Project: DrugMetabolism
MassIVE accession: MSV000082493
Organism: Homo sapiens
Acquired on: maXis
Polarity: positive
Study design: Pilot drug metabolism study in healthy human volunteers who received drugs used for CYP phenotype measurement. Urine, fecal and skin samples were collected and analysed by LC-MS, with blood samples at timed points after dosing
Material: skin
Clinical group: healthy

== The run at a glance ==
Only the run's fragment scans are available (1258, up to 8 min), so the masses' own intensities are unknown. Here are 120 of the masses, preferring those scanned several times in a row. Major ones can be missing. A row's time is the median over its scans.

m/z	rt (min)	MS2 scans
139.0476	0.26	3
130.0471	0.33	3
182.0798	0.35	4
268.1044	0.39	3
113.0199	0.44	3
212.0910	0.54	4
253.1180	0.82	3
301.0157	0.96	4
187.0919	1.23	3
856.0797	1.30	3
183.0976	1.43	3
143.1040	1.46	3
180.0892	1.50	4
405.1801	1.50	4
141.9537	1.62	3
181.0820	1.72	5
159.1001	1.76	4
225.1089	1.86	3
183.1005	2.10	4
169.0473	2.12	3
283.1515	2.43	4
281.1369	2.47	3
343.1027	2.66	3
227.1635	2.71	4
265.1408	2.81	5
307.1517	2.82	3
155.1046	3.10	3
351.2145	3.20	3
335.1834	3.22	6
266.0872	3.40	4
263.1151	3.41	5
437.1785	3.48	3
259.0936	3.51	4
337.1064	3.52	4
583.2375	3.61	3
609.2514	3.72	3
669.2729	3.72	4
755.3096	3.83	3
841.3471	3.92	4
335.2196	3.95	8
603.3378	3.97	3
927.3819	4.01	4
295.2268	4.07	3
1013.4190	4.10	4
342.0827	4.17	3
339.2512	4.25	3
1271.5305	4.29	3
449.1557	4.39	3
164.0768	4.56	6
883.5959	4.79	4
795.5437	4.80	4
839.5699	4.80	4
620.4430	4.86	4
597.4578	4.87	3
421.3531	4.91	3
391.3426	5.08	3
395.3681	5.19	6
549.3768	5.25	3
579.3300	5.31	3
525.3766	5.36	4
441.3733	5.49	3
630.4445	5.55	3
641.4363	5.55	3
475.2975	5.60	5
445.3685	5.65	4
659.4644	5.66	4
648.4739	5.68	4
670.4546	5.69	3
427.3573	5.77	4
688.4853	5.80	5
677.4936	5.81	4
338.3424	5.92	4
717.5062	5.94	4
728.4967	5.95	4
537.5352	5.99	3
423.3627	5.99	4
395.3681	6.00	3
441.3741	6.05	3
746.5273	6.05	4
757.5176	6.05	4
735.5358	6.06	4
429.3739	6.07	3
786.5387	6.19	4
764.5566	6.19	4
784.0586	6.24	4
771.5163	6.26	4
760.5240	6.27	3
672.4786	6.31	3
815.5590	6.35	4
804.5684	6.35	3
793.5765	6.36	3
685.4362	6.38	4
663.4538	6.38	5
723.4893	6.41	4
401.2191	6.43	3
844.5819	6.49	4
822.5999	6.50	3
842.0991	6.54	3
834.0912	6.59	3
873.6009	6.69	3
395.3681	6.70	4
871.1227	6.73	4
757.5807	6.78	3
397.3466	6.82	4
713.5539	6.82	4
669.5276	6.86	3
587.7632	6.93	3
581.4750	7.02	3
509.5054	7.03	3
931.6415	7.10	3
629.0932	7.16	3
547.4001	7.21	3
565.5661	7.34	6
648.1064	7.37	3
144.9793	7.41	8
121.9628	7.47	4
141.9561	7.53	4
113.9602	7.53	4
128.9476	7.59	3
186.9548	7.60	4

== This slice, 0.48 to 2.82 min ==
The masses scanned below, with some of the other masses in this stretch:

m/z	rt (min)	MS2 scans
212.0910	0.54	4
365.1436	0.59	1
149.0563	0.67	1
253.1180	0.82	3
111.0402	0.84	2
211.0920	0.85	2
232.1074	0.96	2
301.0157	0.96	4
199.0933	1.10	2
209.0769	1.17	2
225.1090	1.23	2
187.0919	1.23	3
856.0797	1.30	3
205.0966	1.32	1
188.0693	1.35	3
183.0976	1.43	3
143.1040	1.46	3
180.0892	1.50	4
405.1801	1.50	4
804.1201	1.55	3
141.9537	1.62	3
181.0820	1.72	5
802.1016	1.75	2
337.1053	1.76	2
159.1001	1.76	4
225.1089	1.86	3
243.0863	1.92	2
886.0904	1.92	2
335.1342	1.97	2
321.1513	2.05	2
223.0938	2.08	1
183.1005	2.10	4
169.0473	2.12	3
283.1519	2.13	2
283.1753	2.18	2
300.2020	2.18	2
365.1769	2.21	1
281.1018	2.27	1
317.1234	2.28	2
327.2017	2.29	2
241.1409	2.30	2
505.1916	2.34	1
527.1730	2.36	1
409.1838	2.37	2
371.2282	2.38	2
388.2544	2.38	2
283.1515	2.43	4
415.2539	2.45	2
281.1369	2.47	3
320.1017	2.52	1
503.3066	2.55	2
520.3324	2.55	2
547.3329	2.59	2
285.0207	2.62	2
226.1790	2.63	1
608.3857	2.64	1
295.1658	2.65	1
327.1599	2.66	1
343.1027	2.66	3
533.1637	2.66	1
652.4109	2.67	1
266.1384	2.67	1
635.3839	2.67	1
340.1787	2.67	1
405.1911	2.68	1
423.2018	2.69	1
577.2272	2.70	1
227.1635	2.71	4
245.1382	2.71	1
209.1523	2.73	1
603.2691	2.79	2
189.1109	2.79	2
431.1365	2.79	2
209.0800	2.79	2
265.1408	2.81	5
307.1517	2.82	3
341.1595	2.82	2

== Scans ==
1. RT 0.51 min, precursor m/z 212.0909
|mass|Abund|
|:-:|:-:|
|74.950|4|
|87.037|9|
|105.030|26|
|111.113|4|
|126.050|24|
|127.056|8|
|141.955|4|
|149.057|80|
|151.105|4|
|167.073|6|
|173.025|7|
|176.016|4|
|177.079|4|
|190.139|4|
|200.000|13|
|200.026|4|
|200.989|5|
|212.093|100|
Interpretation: C10H14NO4+; most likely C10H10O4 as [M+NH4]+. No structure assigned.

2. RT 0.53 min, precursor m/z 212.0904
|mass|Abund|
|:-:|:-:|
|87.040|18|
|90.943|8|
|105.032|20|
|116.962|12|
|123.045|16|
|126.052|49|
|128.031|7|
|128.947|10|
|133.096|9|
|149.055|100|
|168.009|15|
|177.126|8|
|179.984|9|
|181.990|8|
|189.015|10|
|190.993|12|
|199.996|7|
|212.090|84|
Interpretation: Tentative composition C10H14NO4+. A better scan would help confirm this. Some main peaks are unassigned, so the spectrum may be mixed.

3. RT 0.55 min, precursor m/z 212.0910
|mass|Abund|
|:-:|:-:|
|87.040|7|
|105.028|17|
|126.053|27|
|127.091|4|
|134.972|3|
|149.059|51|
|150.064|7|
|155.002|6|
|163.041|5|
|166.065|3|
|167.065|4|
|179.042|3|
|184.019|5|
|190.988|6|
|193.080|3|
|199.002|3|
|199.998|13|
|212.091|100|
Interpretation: Tentative composition C10H14NO4+. Estimated probability 0.79.
Peaks:
- m/z 212.091 C10H14NO4+ (precursor)
- m/z 149.059 C9H9O2+ (loss of CH5NO2)

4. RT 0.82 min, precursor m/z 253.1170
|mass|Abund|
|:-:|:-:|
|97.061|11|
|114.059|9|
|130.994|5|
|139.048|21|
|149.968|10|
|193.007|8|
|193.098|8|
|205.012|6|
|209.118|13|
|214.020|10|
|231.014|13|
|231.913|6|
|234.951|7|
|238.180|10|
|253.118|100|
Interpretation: Tentative composition C12H17N2O4+. A better scan would help confirm this.

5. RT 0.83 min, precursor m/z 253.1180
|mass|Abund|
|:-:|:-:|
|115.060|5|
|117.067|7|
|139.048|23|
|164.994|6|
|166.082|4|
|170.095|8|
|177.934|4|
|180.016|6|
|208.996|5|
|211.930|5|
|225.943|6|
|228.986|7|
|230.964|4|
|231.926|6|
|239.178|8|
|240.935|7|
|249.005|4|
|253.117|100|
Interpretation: Tentative composition C12H17N2O4+. A better scan would help confirm this.

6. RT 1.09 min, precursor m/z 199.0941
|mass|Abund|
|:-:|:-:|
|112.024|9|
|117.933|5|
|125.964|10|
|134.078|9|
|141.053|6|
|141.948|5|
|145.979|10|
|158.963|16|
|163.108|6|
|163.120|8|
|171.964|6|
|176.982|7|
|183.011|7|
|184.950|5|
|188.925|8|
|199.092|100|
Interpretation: Tentative composition C8H16NaO4+. Another ion of the same compound would help confirm this.

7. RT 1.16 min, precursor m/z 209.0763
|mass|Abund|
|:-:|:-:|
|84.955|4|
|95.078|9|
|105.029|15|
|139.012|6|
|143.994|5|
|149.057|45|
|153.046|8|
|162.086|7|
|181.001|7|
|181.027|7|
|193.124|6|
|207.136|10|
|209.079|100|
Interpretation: Tentative composition C9H14NaO4+. A better scan would help confirm this.

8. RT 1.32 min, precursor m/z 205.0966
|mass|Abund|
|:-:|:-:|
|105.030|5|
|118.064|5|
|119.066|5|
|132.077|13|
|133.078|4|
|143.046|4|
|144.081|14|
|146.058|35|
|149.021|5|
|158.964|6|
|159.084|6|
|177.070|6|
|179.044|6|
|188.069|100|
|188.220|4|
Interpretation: Likely Tryptophan, NC(Cc1c[nH]c2ccccc12)C(=O)O (C11H12N2O2, [M+H]+). Estimated probability 0.90. Likely class: Indoles and derivatives.
Peaks:
- m/z 188.069 C11H10NO2+ (loss of NH3)
- m/z 146.058 C9H8NO+ (loss of C2H5NO)
- m/z 144.081 C10H10N+ (loss of CH3NO2)
- m/z 118.064 C8H8N+ (loss of C3H5NO2)
Candidates for C11H12N2O2 [M+H]+, with the chance of each:
- Tryptophan, NC(Cc1c[nH]c2ccccc12)C(=O)O 0.90
- none of these 0.10

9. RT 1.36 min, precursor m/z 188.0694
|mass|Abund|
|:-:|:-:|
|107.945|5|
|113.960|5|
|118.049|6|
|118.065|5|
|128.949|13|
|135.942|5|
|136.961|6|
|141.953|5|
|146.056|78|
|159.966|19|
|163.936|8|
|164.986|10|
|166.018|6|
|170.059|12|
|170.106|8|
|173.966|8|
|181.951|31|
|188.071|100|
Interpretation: Comes out with scan 8, and together they fit one molecule, C11H12N2O2, as [M+H]+ there and [M+H-NH3]+ here. The ion is then C11H10NO2+.

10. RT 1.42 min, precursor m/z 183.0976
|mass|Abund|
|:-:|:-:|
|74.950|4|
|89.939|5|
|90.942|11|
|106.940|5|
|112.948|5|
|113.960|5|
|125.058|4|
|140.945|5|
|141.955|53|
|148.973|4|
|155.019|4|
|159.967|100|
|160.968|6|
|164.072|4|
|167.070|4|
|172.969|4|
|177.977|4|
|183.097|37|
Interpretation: Likely inorganic or metal-containing ion. Estimated probability 0.80.

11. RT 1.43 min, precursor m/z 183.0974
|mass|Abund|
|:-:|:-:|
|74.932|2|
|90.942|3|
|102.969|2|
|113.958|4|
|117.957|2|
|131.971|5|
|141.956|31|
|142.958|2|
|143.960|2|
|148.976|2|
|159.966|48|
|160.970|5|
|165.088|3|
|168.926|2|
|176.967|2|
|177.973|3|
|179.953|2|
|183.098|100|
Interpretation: Likely inorganic or metal-containing ion. A better scan would help confirm this. Estimated probability 0.78.

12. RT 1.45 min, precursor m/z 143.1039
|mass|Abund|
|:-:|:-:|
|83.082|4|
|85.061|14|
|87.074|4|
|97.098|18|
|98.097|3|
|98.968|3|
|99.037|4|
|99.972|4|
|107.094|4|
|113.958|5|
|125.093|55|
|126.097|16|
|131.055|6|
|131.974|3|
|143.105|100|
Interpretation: Tentative composition C6H16NaO2+. Another ion of the same compound would help confirm this. Estimated probability 0.78.
Peaks:
- m/z 143.105 C6H16NaO2+ (precursor)
- m/z 125.093 C6H14NaO+ (loss of H2O)

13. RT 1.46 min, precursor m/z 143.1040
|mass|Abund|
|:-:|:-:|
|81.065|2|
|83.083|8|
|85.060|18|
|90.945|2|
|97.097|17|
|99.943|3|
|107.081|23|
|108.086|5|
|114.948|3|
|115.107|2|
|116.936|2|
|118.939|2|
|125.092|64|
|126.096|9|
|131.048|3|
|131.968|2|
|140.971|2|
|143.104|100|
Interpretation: Tentative composition C6H16NaO2+. Another ion of the same compound would help confirm this. Estimated probability 0.81.
Peaks:
- m/z 143.104 C6H16NaO2+ (precursor)
- m/z 125.092 C6H14NaO+ (loss of H2O)

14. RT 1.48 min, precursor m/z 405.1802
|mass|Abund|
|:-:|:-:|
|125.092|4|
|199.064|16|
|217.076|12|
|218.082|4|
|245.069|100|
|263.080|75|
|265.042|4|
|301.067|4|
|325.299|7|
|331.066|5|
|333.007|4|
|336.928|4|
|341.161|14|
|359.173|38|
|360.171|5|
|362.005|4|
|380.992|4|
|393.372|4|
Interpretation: Tentative composition C24H25N2O4+. A better scan would help confirm this. Estimated probability 0.79.
Peaks:
- m/z 359.173 C23H23N2O2+ (loss of CH2O2)
- m/z 341.161 C23H21N2O+ (loss of CH2O2 + H2O)
- m/z 263.080 C16H11N2O2+
- m/z 245.069 C16H9N2O+
- m/z 218.082 C12H12NO3+
- m/z 217.076 C15H9N2+

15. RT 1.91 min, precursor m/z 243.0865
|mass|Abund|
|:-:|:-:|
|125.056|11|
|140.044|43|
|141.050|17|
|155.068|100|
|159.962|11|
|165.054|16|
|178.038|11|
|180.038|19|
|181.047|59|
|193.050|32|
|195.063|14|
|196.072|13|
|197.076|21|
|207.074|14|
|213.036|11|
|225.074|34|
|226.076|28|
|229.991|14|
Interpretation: The ion is C11H15O6+. Estimated probability 0.90.
Peaks:
- m/z 225.074 C11H13O5+ (loss of H2O)
- m/z 213.036 C9H9O6+ (loss of C2H6)
- m/z 195.063 C10H11O4+ (loss of CH4O2)
- m/z 193.050 C10H9O4+
- m/z 181.047 C9H9O4+ (loss of C2H6O2)
- m/z 165.054 C9H9O3+ (loss of C2H6O3)
- m/z 155.068 C8H11O3+ (loss of C3H4O3)
Candidates for C11H14O6 [M+H]+, with the chance of each:
- 2,3-dihydroxy-1-(4-hydroxy-3,5-dimethoxyphenyl)propan-1-one, COc1cc(C(=O)C(O)CO)cc(OC)c1O 0.21
- COCC1(O)C(=O)CCC12CC(=O)C(O)=C2O 0.19
- none of these 0.60

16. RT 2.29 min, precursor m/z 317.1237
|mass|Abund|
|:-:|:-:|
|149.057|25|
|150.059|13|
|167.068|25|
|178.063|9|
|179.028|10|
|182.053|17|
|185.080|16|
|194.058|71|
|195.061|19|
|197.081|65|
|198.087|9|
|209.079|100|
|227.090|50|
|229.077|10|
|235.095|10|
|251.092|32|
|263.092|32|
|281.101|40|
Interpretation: C14H21O8+; most likely C14H20O8 as [M+H]+. No structure assigned. Estimated probability 0.96.
Peaks:
- m/z 281.101 C14H17O6+ (loss of 2 H2O)
- m/z 263.092 C14H15O5+ (loss of 3 H2O)
- m/z 251.092 C13H15O5+
- m/z 235.095 C13H15O4+
- m/z 227.090 C11H15O5+ (loss of C3H6O3)
- m/z 209.079 C11H13O4+
- m/z 197.081 C10H13O4+
- m/z 185.080 C9H13O4+
- m/z 167.068 C9H11O3+

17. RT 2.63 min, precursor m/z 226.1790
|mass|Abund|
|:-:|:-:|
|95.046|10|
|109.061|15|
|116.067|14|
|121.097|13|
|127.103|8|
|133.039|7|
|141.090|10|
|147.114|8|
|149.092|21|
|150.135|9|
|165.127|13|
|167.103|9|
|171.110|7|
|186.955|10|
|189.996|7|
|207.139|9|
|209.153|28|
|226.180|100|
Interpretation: Tentative composition C13H24NO2+. A better scan would help confirm this.

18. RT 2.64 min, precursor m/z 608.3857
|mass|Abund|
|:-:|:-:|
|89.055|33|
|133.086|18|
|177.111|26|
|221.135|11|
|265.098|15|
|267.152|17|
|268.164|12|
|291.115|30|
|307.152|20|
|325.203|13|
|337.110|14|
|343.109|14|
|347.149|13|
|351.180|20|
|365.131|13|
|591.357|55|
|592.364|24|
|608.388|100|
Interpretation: The ion is C26H58NO14+. A better scan would help confirm this.

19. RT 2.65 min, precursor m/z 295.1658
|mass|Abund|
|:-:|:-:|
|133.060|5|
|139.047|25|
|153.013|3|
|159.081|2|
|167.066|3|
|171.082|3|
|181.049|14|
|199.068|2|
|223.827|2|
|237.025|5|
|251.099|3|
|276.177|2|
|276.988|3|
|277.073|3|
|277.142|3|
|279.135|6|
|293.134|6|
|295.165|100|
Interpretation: The ion is C15H23N2O4+. A better scan would help confirm this.

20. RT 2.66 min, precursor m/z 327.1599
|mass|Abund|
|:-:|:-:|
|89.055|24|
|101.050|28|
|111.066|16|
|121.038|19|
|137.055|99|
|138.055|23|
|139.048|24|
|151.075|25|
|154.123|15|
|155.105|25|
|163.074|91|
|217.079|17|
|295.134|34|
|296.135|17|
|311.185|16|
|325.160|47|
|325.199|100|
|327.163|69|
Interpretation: Mass differences fit CH4O to 295.134. Low-mass fragments fit 154.123 C9H16NO+. No confident formula. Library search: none.

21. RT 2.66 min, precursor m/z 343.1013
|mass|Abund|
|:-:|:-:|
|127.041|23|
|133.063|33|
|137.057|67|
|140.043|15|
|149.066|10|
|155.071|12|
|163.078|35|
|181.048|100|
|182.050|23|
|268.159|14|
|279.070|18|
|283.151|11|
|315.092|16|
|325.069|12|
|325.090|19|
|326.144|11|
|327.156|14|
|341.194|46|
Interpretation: The ion is C15H19O9+. A better scan would help confirm this. Some main peaks are unassigned, so the spectrum may be mixed.

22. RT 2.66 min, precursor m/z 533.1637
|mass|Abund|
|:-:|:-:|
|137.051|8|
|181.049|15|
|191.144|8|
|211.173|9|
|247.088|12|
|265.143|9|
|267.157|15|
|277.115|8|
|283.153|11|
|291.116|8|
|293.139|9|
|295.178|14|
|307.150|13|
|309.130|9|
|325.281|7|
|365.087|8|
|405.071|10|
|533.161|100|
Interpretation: Tentative composition C24H30NaO12+. Another ion of the same compound would help confirm this. Estimated probability 0.69.
Peaks:
- m/z 533.161 C24H30NaO12+ (precursor)
- m/z 365.087 C17H17O9+
- m/z 293.139 C16H21O5+
- m/z 265.143 C15H21O4+
- m/z 191.144 C13H19O+
- m/z 181.049 C9H9O4+

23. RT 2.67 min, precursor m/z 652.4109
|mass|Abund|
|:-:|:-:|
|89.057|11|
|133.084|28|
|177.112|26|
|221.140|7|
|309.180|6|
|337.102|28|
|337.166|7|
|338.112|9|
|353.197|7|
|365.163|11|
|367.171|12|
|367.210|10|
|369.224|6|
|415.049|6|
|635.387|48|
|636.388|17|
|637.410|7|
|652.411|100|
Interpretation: Tentatively HO-PEG14-OH, OCCOCCOCCOCCOCCOCCOCCOCCOCCOCCOCCOCCOCCOCCO or a related isomer (C28H58O15, [M+NH4]+).

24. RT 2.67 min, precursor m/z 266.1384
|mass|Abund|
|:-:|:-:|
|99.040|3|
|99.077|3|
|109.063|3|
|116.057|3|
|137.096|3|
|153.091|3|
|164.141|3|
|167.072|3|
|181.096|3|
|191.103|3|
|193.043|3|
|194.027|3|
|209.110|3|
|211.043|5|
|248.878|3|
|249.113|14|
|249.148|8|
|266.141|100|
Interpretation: Tentative composition C14H20NO4+. Another ion of the same compound would help confirm this.

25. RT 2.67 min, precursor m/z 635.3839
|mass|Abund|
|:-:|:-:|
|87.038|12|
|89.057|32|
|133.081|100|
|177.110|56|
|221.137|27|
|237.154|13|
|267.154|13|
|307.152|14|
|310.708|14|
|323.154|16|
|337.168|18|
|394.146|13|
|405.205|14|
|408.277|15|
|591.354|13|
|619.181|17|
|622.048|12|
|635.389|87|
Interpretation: Elutes with scan 23, and the two masses fit one molecule, C28H58O15, as [M+NH4]+ there and [M+H]+ here. The ion is then C28H59O15+.

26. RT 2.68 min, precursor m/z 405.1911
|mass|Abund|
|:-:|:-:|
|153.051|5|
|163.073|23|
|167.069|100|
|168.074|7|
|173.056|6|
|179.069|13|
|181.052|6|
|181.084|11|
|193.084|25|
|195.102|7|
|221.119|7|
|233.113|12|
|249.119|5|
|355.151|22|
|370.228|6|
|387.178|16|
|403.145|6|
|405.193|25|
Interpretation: C22H29O7+; most likely C22H28O7 as [M+H]+. No structure assigned. Estimated probability 0.78.
Peaks:
- m/z 405.193 C22H29O7+ (precursor)
- m/z 387.178 C22H27O6+ (loss of H2O)
- m/z 355.151 C21H23O5+
- m/z 195.102 C11H15O3+
- m/z 193.084 C11H13O3+
- m/z 181.084 C10H13O3+
- m/z 179.069 C10H11O3+
- m/z 167.069 C9H11O3+
- m/z 163.073 C10H11O2+
Candidates, with the chance of each:
- 5,5'-Dimethoxysecoisolariciresinol, COc1cc(CC(CO)C(CO)Cc2cc(OC)c(O)c(OC)c2)cc(OC)c1O as [M+H-H2O]+ 0.08
- COc1cc(CC2COCC2Cc2cc(OC)c(O)c(OC)c2)cc(OC)c1O as [M+H]+ (in silico) 0.07
- COc1cc(CCC(=O)CC(O)CCc2cc(OC)c(O)c(OC)c2)ccc1O as [M+H]+ 0.04
- COc1cc(CCC2CC(O)CC(c3cc(OC)c(O)c(OC)c3)O2)ccc1O as [M+H]+ 0.04
- none of these 0.77

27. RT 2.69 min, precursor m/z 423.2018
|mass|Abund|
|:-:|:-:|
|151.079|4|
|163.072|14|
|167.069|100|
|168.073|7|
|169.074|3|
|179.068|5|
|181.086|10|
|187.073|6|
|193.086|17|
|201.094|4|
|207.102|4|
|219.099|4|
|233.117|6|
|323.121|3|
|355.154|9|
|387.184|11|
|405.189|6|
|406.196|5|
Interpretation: Tentatively 5,5'-Dimethoxysecoisolariciresinol, COc1cc(CC(CO)C(CO)Cc2cc(OC)c(O)c(OC)c2)cc(OC)c1O (C22H30O8, [M+H]+). Estimated probability 0.57. Likely class: Dibenzylbutane lignans.
Peaks:
- m/z 405.189 C22H29O7+ (loss of H2O)
- m/z 355.154 C21H23O5+
- m/z 233.117 C14H17O3+
- m/z 193.086 C11H13O3+
- m/z 187.073 C12H11O2+
- m/z 181.086 C10H13O3+
- m/z 179.068 C10H11O3+
- m/z 167.069 C9H11O3+
Candidates for C22H30O8 [M+H]+, with the chance of each:
- 5,5'-Dimethoxysecoisolariciresinol, COc1cc(CC(CO)C(CO)Cc2cc(OC)c(O)c(OC)c2)cc(OC)c1O 0.57
- none of these 0.43

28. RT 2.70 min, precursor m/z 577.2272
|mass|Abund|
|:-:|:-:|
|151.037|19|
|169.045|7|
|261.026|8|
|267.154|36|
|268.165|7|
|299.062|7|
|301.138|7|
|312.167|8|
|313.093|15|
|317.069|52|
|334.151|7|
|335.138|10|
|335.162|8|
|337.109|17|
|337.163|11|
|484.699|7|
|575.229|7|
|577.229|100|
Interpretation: Tentative composition C27H38NaO12+. Another ion of the same compound would help confirm this. Estimated probability 0.70.
Peaks:
- m/z 577.229 C27H38NaO12+ (precursor)
- m/z 335.162 C20H24NaO3+
- m/z 317.069 C9H17O12+
- m/z 313.093 C14H17O8+
- m/z 301.138 C16H22NaO4+
- m/z 299.062 C9H15O11+
- m/z 267.154 C13H24NaO4+
- m/z 169.045 C6H10NaO4+

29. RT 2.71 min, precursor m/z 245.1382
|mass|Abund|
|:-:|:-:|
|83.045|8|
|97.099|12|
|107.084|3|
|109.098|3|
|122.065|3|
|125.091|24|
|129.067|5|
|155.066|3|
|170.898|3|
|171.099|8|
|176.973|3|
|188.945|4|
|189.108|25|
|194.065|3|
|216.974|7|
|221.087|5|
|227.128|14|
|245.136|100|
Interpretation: Tentative composition C12H21O5+.

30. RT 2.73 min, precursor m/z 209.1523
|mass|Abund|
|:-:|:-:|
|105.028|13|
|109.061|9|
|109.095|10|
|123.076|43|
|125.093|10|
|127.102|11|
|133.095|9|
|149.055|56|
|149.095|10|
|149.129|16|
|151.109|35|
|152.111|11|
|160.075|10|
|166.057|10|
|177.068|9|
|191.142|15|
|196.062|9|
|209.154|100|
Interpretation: The ion is C13H21O2+. A better scan would help confirm this. Some main peaks are unassigned, so the spectrum may be mixed.

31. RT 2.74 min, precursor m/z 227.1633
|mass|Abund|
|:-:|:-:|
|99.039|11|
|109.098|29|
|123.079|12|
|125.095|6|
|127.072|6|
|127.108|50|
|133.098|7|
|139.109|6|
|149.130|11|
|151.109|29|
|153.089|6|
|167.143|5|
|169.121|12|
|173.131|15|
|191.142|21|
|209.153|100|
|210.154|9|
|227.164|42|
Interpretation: C13H23O3+; most likely C13H22O3 as [M+H]+. No structure assigned. Estimated probability 0.87.
Peaks:
- m/z 227.164 C13H23O3+ (precursor)
- m/z 209.153 C13H21O2+ (loss of H2O)
- m/z 191.142 C13H19O+ (loss of 2 H2O)
- m/z 173.131 C13H17+ (loss of 3 H2O)
- m/z 169.121 C10H17O2+ (loss of C3H6O)
- m/z 167.143 C11H19O+ (loss of C2H4O2)
- m/z 153.089 C9H13O2+ (loss of C4H10O)
- m/z 149.130 C11H17+ (loss of C2H6O3)
- m/z 139.109 C9H15O+ (loss of C4H8O2)
- m/z 125.095 C8H13O+
- m/z 123.079 C8H11O+
Candidates for C13H22O3 [M+H]+, with the chance of each:
- 6,6-dimethyl-2,5,10-undecanetrione, CC(=O)CCCC(C)(C)C(=O)CCC(C)=O 0.19
- none of these 0.81

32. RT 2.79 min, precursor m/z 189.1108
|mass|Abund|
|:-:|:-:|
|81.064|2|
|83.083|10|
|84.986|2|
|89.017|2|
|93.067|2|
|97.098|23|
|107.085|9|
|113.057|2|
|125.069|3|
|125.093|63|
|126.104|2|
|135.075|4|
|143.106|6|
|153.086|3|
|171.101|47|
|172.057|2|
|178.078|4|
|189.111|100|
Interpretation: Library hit: Azelaic acid; C9H16O4; [M+H]+; O=C(O)CCCCCCCC(=O)O.
Peaks:
- m/z 189.111 C9H17O4+ (precursor)
- m/z 171.101 C9H15O3+ (loss of H2O)
- m/z 143.106 C8H15O2+ (loss of CH2O2)
- m/z 107.085 C8H11+

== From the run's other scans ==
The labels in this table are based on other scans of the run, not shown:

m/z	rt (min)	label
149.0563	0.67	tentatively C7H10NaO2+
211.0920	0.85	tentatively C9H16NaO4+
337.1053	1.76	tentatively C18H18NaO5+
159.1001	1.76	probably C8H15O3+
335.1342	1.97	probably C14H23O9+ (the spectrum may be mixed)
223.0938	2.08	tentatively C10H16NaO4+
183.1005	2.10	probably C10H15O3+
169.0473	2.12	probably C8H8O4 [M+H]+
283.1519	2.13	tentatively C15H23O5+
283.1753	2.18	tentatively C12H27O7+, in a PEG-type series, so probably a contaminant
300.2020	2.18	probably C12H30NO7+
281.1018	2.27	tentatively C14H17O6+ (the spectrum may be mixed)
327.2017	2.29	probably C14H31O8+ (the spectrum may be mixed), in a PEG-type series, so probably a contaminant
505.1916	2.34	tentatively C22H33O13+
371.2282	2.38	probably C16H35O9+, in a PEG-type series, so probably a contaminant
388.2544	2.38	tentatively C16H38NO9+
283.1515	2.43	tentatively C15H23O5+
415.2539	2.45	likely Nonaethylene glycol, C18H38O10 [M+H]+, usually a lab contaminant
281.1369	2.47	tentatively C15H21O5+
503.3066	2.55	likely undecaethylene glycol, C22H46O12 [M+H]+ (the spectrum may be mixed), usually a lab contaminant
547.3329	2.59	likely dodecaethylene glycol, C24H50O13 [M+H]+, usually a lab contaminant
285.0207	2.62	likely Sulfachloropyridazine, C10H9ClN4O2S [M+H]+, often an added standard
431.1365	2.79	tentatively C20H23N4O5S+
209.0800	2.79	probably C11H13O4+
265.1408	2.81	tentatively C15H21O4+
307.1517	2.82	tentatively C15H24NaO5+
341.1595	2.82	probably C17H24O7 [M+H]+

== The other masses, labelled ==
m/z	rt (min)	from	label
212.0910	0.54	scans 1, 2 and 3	probably C10H10O4 [M+NH4]+
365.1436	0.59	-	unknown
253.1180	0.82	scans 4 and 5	tentatively C12H17N2O4+
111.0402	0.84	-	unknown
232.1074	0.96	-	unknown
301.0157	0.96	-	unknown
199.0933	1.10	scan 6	tentatively C8H16NaO4+
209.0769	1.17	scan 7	tentatively C9H14NaO4+
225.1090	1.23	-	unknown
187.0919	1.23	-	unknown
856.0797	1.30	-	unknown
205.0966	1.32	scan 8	likely Tryptophan, C11H12N2O2 [M+H]+
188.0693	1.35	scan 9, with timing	probably [M+H-NH3]+ of the molecule that gives 205.0966 (likely Tryptophan)
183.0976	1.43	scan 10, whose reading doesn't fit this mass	unknown
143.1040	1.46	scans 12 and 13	tentatively C6H16NaO2+
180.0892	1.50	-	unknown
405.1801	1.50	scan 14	tentatively C24H25N2O4+
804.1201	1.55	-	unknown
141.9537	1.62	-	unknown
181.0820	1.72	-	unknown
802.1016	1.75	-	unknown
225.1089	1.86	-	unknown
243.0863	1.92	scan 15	C11H15O6+
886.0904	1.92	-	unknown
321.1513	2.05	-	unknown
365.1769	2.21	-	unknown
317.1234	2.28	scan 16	probably C14H20O8 [M+H]+
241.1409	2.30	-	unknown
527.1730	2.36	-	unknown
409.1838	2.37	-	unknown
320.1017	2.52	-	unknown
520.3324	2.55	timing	probably [M+NH4]+ of the molecule that gives 503.3066 (likely undecaethylene glycol), usually a lab contaminant
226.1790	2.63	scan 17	tentatively C13H24NO2+
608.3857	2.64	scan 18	probably C26H58NO14+
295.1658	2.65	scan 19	probably C15H23N2O4+
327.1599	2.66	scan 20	unknown
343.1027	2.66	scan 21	probably C15H19O9+ (the spectrum may be mixed)
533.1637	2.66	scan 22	tentatively C24H30NaO12+
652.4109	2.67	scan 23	tentatively HO-PEG14-OH or an isomer, C28H58O15 [M+NH4]+, usually a lab contaminant
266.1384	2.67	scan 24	tentatively C14H20NO4+
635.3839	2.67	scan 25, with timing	probably [M+H]+ of the molecule that gives 652.4109 (tentatively HO-PEG14-OH or an isomer), usually a lab contaminant
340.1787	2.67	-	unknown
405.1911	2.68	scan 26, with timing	probably [M+H-H2O]+ of the molecule that gives 423.2018 (tentatively 5,5'-Dimethoxysecoisolariciresinol)
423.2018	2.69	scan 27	tentatively 5,5'-Dimethoxysecoisolariciresinol, C22H30O8 [M+H]+
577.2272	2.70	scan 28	tentatively C27H38NaO12+
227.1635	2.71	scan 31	probably C13H22O3 [M+H]+
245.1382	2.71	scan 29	tentatively C12H21O5+
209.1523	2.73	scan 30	probably C13H21O2+ (the spectrum may be mixed)
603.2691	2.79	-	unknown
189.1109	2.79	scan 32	putatively Azelaic acid, C9H16O4 [M+H]+

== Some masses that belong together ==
- At 1.32 min, 2 masses probably come from one molecule, likely Tryptophan (C11H12N2O2): 205.0966 [M+H]+ and 188.0693 [M+H-NH3]+.
- At 2.55 min, 2 masses probably come from one molecule, likely undecaethylene glycol (C22H46O12), usually a lab contaminant: 503.3066 [M+H]+ and 520.3324 [M+NH4]+.
- At 2.67 min, 2 masses probably come from one molecule, tentatively HO-PEG14-OH or an isomer (C28H58O15), usually a lab contaminant: 652.4109 [M+NH4]+ and 635.3839 [M+H]+.
- At 2.69 min, 2 masses probably come from one molecule, tentatively 5,5'-Dimethoxysecoisolariciresinol (C22H30O8): 423.2018 [M+H]+ and 405.1911 [M+H-H2O]+.